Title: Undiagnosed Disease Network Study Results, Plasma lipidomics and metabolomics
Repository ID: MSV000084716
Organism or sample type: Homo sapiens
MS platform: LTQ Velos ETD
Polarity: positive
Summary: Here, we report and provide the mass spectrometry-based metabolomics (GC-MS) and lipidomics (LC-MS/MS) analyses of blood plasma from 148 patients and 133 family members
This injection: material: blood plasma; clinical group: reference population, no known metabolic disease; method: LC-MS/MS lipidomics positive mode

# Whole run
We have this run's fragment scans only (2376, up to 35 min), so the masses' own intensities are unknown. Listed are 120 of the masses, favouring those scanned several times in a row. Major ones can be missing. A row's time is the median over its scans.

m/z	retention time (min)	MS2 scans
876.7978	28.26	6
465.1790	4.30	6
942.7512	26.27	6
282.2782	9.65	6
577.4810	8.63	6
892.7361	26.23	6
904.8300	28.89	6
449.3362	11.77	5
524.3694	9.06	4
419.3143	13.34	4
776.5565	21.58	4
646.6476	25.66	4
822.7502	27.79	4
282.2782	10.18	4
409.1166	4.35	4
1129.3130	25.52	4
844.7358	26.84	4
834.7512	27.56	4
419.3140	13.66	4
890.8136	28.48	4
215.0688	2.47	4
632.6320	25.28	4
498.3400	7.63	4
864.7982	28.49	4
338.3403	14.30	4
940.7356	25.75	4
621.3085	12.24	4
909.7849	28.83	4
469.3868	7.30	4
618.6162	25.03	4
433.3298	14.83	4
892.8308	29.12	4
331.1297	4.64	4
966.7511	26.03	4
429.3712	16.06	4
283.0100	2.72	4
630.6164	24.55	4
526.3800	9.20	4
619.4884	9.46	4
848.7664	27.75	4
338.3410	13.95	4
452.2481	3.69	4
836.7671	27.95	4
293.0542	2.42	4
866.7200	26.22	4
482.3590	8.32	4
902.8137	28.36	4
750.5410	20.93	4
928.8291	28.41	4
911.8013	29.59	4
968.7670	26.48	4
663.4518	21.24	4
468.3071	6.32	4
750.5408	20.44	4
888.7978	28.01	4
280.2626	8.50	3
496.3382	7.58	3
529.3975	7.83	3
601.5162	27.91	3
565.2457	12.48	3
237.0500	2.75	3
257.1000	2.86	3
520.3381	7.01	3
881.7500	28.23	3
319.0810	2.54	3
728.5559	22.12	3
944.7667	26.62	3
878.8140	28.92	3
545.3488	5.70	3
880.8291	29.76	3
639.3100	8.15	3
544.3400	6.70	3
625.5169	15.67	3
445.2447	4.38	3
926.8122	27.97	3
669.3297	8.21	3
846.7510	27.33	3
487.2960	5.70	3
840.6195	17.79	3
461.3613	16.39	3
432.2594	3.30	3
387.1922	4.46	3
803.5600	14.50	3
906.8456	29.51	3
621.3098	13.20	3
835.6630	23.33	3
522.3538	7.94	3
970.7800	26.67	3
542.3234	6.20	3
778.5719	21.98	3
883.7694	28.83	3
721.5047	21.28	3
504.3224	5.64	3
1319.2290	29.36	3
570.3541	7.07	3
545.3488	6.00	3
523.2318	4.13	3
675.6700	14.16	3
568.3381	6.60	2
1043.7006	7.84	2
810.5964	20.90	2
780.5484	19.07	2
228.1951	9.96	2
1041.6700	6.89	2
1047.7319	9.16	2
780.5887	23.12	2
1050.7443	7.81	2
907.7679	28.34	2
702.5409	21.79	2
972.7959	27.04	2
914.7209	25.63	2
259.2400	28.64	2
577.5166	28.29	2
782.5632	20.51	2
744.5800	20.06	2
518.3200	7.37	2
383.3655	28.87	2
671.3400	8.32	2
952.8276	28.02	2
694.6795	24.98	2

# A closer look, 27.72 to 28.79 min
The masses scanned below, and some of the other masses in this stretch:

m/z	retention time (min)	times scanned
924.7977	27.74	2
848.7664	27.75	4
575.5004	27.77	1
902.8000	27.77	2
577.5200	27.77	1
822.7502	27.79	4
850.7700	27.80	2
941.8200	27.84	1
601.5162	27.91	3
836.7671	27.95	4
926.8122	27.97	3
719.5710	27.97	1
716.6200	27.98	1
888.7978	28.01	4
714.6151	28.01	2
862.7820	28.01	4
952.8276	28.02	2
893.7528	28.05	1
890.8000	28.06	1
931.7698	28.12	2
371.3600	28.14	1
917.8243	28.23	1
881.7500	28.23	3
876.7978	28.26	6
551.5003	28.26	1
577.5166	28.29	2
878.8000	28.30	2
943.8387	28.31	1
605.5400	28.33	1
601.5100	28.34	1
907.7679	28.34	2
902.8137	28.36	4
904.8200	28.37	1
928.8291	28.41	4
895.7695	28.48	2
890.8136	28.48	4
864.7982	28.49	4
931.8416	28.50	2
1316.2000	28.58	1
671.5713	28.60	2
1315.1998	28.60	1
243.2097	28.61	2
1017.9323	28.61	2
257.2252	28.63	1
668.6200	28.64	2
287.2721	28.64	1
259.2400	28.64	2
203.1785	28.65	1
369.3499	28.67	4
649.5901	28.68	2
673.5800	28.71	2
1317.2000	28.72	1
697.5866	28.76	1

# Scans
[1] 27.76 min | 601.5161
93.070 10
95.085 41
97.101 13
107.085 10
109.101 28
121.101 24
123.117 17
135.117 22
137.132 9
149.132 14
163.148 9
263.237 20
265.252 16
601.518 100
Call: Likely formula C39H70O5 ([M+H-H2O]+, ion C39H69O4+). (p = 0.85).
Peaks:
- 601.518 C39H69O4+ (precursor)
- 265.252 C18H33O+
- 263.237 C18H31O+
- 163.148 C12H19+
- 149.132 C11H17+
- 137.132 C10H17+
- 135.117 C10H15+
- 123.117 C9H15+
- 121.101 C9H13+
- 109.101 C8H13+
- 107.085 C8H11+
- 97.101 C7H13+
- 95.085 C7H11+
- 93.070 C7H9+

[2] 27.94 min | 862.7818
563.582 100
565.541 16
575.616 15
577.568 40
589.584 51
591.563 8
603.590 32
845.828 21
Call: Ion formula probably C54H104NO6+. This scan alone may not settle the call.

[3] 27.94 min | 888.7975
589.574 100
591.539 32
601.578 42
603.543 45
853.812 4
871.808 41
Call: Ion formula probably C56H106NO6+.

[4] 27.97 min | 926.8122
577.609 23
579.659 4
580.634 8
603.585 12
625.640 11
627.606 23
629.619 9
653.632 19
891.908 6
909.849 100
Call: The ion is C59H108NO6+. This scan alone may not settle the call. Much of the strong signal is not assigned to this ion.

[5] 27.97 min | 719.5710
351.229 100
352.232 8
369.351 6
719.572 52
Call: Likely the lipid CE 22:6 (C49H76O2, [M+Na]+). (p = 0.79).
Peaks:
- 719.572 C49H76NaO2+ (precursor)
- 369.351 C27H45+
- 351.229 C22H32NaO2+

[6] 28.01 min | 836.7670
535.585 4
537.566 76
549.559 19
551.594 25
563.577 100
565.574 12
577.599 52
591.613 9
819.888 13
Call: Ion formula probably C52H102NO6+. This scan alone may not settle the call.

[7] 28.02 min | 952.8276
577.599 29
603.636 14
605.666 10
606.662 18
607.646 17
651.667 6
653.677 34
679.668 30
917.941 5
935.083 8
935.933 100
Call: Ion formula probably C61H110NO6+.

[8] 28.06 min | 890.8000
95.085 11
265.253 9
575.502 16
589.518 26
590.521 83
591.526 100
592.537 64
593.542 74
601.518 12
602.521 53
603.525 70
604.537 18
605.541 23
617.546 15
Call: By mass alone: 95.085 C7H11+.

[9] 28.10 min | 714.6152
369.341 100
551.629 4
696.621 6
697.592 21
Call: Comes out with scan 5, and the two masses fit one molecule, C49H76O2, as [M+Na]+ there and [M+NH4]+ here. So this ion is probably C49H80NO2+.

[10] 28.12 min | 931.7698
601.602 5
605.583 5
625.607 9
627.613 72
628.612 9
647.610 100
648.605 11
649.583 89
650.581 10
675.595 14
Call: The ion is C59H104NaO6+. This scan alone may not settle the call.

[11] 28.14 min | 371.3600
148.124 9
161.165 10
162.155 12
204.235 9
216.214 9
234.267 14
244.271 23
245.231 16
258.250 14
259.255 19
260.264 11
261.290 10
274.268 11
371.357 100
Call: Unknown.

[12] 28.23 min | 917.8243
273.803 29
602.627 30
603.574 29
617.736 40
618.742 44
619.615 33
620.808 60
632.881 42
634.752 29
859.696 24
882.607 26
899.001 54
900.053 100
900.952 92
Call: The ion is C57H109N2O6+. This ion alone may not settle the call.

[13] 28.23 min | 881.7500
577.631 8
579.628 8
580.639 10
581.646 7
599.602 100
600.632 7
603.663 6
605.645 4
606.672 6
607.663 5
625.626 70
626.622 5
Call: The ion is C55H102NaO6+. This scan alone may not settle the call.

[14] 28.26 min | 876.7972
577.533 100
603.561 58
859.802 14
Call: The ion is C55H106NO6+. This scan alone may not settle the call.

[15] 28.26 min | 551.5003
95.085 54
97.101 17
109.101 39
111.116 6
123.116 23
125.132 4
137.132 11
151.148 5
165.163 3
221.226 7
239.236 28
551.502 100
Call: The ion is C35H67O4+. (p = 1.00). Likely class: Glycerolipids.
Peaks:
- 551.502 C35H67O4+ (precursor)
- 239.236 C16H31O+
- 221.226 C16H29+
- 165.163 C12H21+
- 151.148 C11H19+
- 137.132 C10H17+
- 125.132 C9H17+
- 123.116 C9H15+
- 111.116 C8H15+
- 109.101 C8H13+
- 97.101 C7H13+
- 95.085 C7H11+

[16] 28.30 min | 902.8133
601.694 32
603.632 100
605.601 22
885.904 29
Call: The ion is C57H108NO6+. (p = 0.90)

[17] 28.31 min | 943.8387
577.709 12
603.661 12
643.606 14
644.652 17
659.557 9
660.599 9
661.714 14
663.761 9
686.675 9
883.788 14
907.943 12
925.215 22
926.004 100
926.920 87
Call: Ion formula probably C59H111N2O6+. This ion alone may not settle the call.

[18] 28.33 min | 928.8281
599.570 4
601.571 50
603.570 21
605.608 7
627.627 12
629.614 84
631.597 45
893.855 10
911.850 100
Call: Ion formula probably C59H110NO6+. This scan alone may not settle the call.

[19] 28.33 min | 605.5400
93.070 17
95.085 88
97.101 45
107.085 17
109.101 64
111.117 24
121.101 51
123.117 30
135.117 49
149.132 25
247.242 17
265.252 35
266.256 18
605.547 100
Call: By mass alone: 149.132 C11H17+, 135.117 C10H15+, 123.117 C9H15+, 121.101 C9H13+, 111.117 C8H15+, 109.101 C8H13+, 107.085 C8H11+, 97.101 C7H13+, 95.085 C7H11+, 93.070 C7H9+. Candidate ion formulas, none certain: C39H74O2P+ 0.22.

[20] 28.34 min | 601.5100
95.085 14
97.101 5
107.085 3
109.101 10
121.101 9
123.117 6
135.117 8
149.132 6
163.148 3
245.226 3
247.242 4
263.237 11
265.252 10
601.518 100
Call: By mass alone: 163.148 C12H19+, 149.132 C11H17+, 135.117 C10H15+, 123.117 C9H15+, 121.101 C9H13+, 109.101 C8H13+, 107.085 C8H11+, 97.101 C7H13+, 95.085 C7H11+.

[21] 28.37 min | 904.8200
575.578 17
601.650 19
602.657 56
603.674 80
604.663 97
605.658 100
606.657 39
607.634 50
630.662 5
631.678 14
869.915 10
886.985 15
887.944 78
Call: The ion is C57H108NO6+. The selected precursor is its M+2 isotope peak.

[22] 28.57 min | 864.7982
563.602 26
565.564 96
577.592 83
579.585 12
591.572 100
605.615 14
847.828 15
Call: Ion formula probably C54H106NO6+.
Peaks:
- 591.572 C39H75O3+
- 577.592 C39H77O2+

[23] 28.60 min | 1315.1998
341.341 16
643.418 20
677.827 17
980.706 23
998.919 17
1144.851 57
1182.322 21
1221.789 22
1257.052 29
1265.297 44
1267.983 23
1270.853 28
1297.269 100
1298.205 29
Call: Ion formula probably C90H156NO4+. This ion alone may not settle the call.

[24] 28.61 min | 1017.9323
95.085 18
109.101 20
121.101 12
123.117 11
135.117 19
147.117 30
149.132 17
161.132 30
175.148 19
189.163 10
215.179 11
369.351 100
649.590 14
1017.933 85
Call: By mass alone: 161.132 C12H17+, 149.132 C11H17+, 147.117 C11H15+, 135.117 C10H15+, 123.117 C9H15+, 121.101 C9H13+, 109.101 C8H13+, 95.085 C7H11+.

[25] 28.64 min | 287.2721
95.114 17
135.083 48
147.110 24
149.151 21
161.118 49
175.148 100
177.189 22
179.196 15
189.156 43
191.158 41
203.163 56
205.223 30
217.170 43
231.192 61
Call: The ion is C21H35+. This scan alone may not settle the call. Much of the strong signal is not assigned to this ion.

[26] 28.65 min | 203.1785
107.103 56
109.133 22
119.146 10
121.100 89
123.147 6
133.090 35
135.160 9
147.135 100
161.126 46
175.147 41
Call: Ion formula probably C15H23+. This scan alone may not settle the call. Much of the strong signal is not assigned to this ion.

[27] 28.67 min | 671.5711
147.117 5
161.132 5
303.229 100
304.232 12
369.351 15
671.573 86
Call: A weak lead: CE 18:2, C45H76O2, [M+Na]+. (p = 0.58).
Peaks:
- 671.573 C45H76NaO2+ (precursor)
- 369.351 C27H45+
- 303.229 C18H32NaO2+
- 161.132 C12H17+
- 147.117 C11H15+

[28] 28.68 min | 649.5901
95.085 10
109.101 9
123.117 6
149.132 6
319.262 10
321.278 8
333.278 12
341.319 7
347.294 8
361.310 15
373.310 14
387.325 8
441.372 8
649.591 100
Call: Appears at about the same time as scan 27, and the two masses fit one molecule, C45H76O2, as [M+Na]+ there and [M+H]+ here. The ion is then C45H77O2+.
Peaks:
- 649.591 C45H77O2+ (precursor)
- 441.372 C30H49O2+
- 387.325 C26H43O2+
- 373.310 C25H41O2+
- 361.310 C24H41O2+
- 347.294 C23H39O2+
- 341.319 C25H41+
- 333.278 C22H37O2+
- 321.278 C21H37O2+
- 319.262 C21H35O2+
- 149.132 C11H17+
- 123.117 C9H15+
- 109.101 C8H13+
- 95.085 C7H11+

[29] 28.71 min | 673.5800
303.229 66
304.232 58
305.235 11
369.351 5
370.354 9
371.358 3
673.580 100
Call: Ion formula probably C45H76NaO2+. The selected precursor is its M+2 isotope peak.

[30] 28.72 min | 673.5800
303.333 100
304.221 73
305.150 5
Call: Ion formula probably C45H76NaO2+. The selected precursor is its M+2 isotope peak.

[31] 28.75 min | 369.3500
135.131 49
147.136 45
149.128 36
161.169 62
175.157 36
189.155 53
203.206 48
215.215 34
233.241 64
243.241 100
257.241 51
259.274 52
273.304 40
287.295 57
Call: The ion is C27H45+. This scan alone may not settle the call. Much of the strong signal is not assigned to this ion.

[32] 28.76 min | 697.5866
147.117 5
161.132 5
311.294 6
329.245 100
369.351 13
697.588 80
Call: Likely formula C47H78O2 ([M+Na]+, ion C47H78NaO2+). (p = 0.95). Likely class: Steroids and steroid derivatives.
Peaks:
- 697.588 C47H78NaO2+ (precursor)
- 369.351 C27H45+
- 329.245 C20H34NaO2+
- 311.294 C20H39O2+
- 161.132 C12H17+
- 147.117 C11H15+

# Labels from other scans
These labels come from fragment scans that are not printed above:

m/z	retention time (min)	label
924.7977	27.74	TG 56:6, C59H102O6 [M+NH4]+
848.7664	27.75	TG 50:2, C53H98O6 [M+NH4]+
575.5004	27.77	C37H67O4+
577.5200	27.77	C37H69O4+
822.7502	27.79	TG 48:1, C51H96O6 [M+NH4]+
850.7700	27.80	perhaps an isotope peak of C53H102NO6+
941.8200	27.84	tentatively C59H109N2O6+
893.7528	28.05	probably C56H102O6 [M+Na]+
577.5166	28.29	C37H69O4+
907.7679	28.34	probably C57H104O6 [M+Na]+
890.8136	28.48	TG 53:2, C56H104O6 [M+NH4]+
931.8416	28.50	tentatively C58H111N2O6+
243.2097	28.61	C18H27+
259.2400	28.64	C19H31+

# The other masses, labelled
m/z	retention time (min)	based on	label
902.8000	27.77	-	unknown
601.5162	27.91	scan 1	probably C39H70O5 [M+H-H2O]+
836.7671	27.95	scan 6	tentatively C52H102NO6+
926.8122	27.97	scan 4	probably C59H108NO6+ (the spectrum may be mixed)
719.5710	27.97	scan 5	likely CE 22:6, C49H76O2 [M+Na]+
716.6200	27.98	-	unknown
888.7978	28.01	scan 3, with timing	probably [M+NH4]+ of the molecule that gives 893.7528 (C56H102O6)
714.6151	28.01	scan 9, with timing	probably [M+NH4]+ of the molecule that gives 719.5710 (likely CE 22:6)
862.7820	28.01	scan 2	tentatively C54H104NO6+
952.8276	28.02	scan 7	tentatively C61H110NO6+
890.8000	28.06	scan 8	unknown
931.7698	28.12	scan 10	probably C59H104NaO6+
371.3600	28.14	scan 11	unknown
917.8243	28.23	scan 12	probably C57H109N2O6+
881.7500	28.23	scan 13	probably C55H102NaO6+
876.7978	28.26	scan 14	probably C55H106NO6+
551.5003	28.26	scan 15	C35H67O4+
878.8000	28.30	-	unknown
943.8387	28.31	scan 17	tentatively C59H111N2O6+
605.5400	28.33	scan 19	unknown
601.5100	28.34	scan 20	unknown
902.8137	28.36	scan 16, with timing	probably [M+NH4]+ of the molecule that gives 907.7679 (C57H104O6)
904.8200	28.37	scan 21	perhaps an isotope peak of C57H108NO6+
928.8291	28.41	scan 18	tentatively C59H110NO6+
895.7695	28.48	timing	probably [M+Na]+ of the molecule that gives 890.8136 (TG 53:2)
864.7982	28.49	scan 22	tentatively C54H106NO6+
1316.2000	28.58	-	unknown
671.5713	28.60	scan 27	tentatively CE 18:2, C45H76O2 [M+Na]+
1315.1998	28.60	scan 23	tentatively C90H156NO4+
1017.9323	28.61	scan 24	unknown
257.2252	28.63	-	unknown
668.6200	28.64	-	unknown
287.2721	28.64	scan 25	probably C21H35+ (the spectrum may be mixed)
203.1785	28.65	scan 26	tentatively C15H23+ (the spectrum may be mixed)
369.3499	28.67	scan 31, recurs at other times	probably C27H45+ (the spectrum may be mixed) (perhaps background, or a peak's tail)
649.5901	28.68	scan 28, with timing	probably [M+H]+ of the molecule that gives 671.5713 (tentatively CE 18:2)
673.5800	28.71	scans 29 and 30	perhaps an isotope peak of C45H76NaO2+
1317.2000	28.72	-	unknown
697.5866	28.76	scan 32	probably C47H78O2 [M+Na]+

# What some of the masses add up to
- At 27.97 min, 2 masses probably come from one molecule, likely CE 22:6 (C49H76O2): 719.5710 [M+Na]+ and 714.6151 [M+NH4]+.
- At 28.05 min, 2 masses probably come from one molecule, C56H102O6: 893.7528 [M+Na]+ and 888.7978 [M+NH4]+.
- At 28.34 min, 2 masses probably come from one molecule, C57H104O6: 907.7679 [M+Na]+ and 902.8137 [M+NH4]+.
- At 28.48 min, 2 masses probably come from one molecule, TG 53:2 (C56H104O6): 890.8136 [M+NH4]+ and 895.7695 [M+Na]+.
- At 28.60 min, 2 masses probably come from one molecule, tentatively CE 18:2 (C45H76O2): 671.5713 [M+Na]+ and 649.5901 [M+H]+.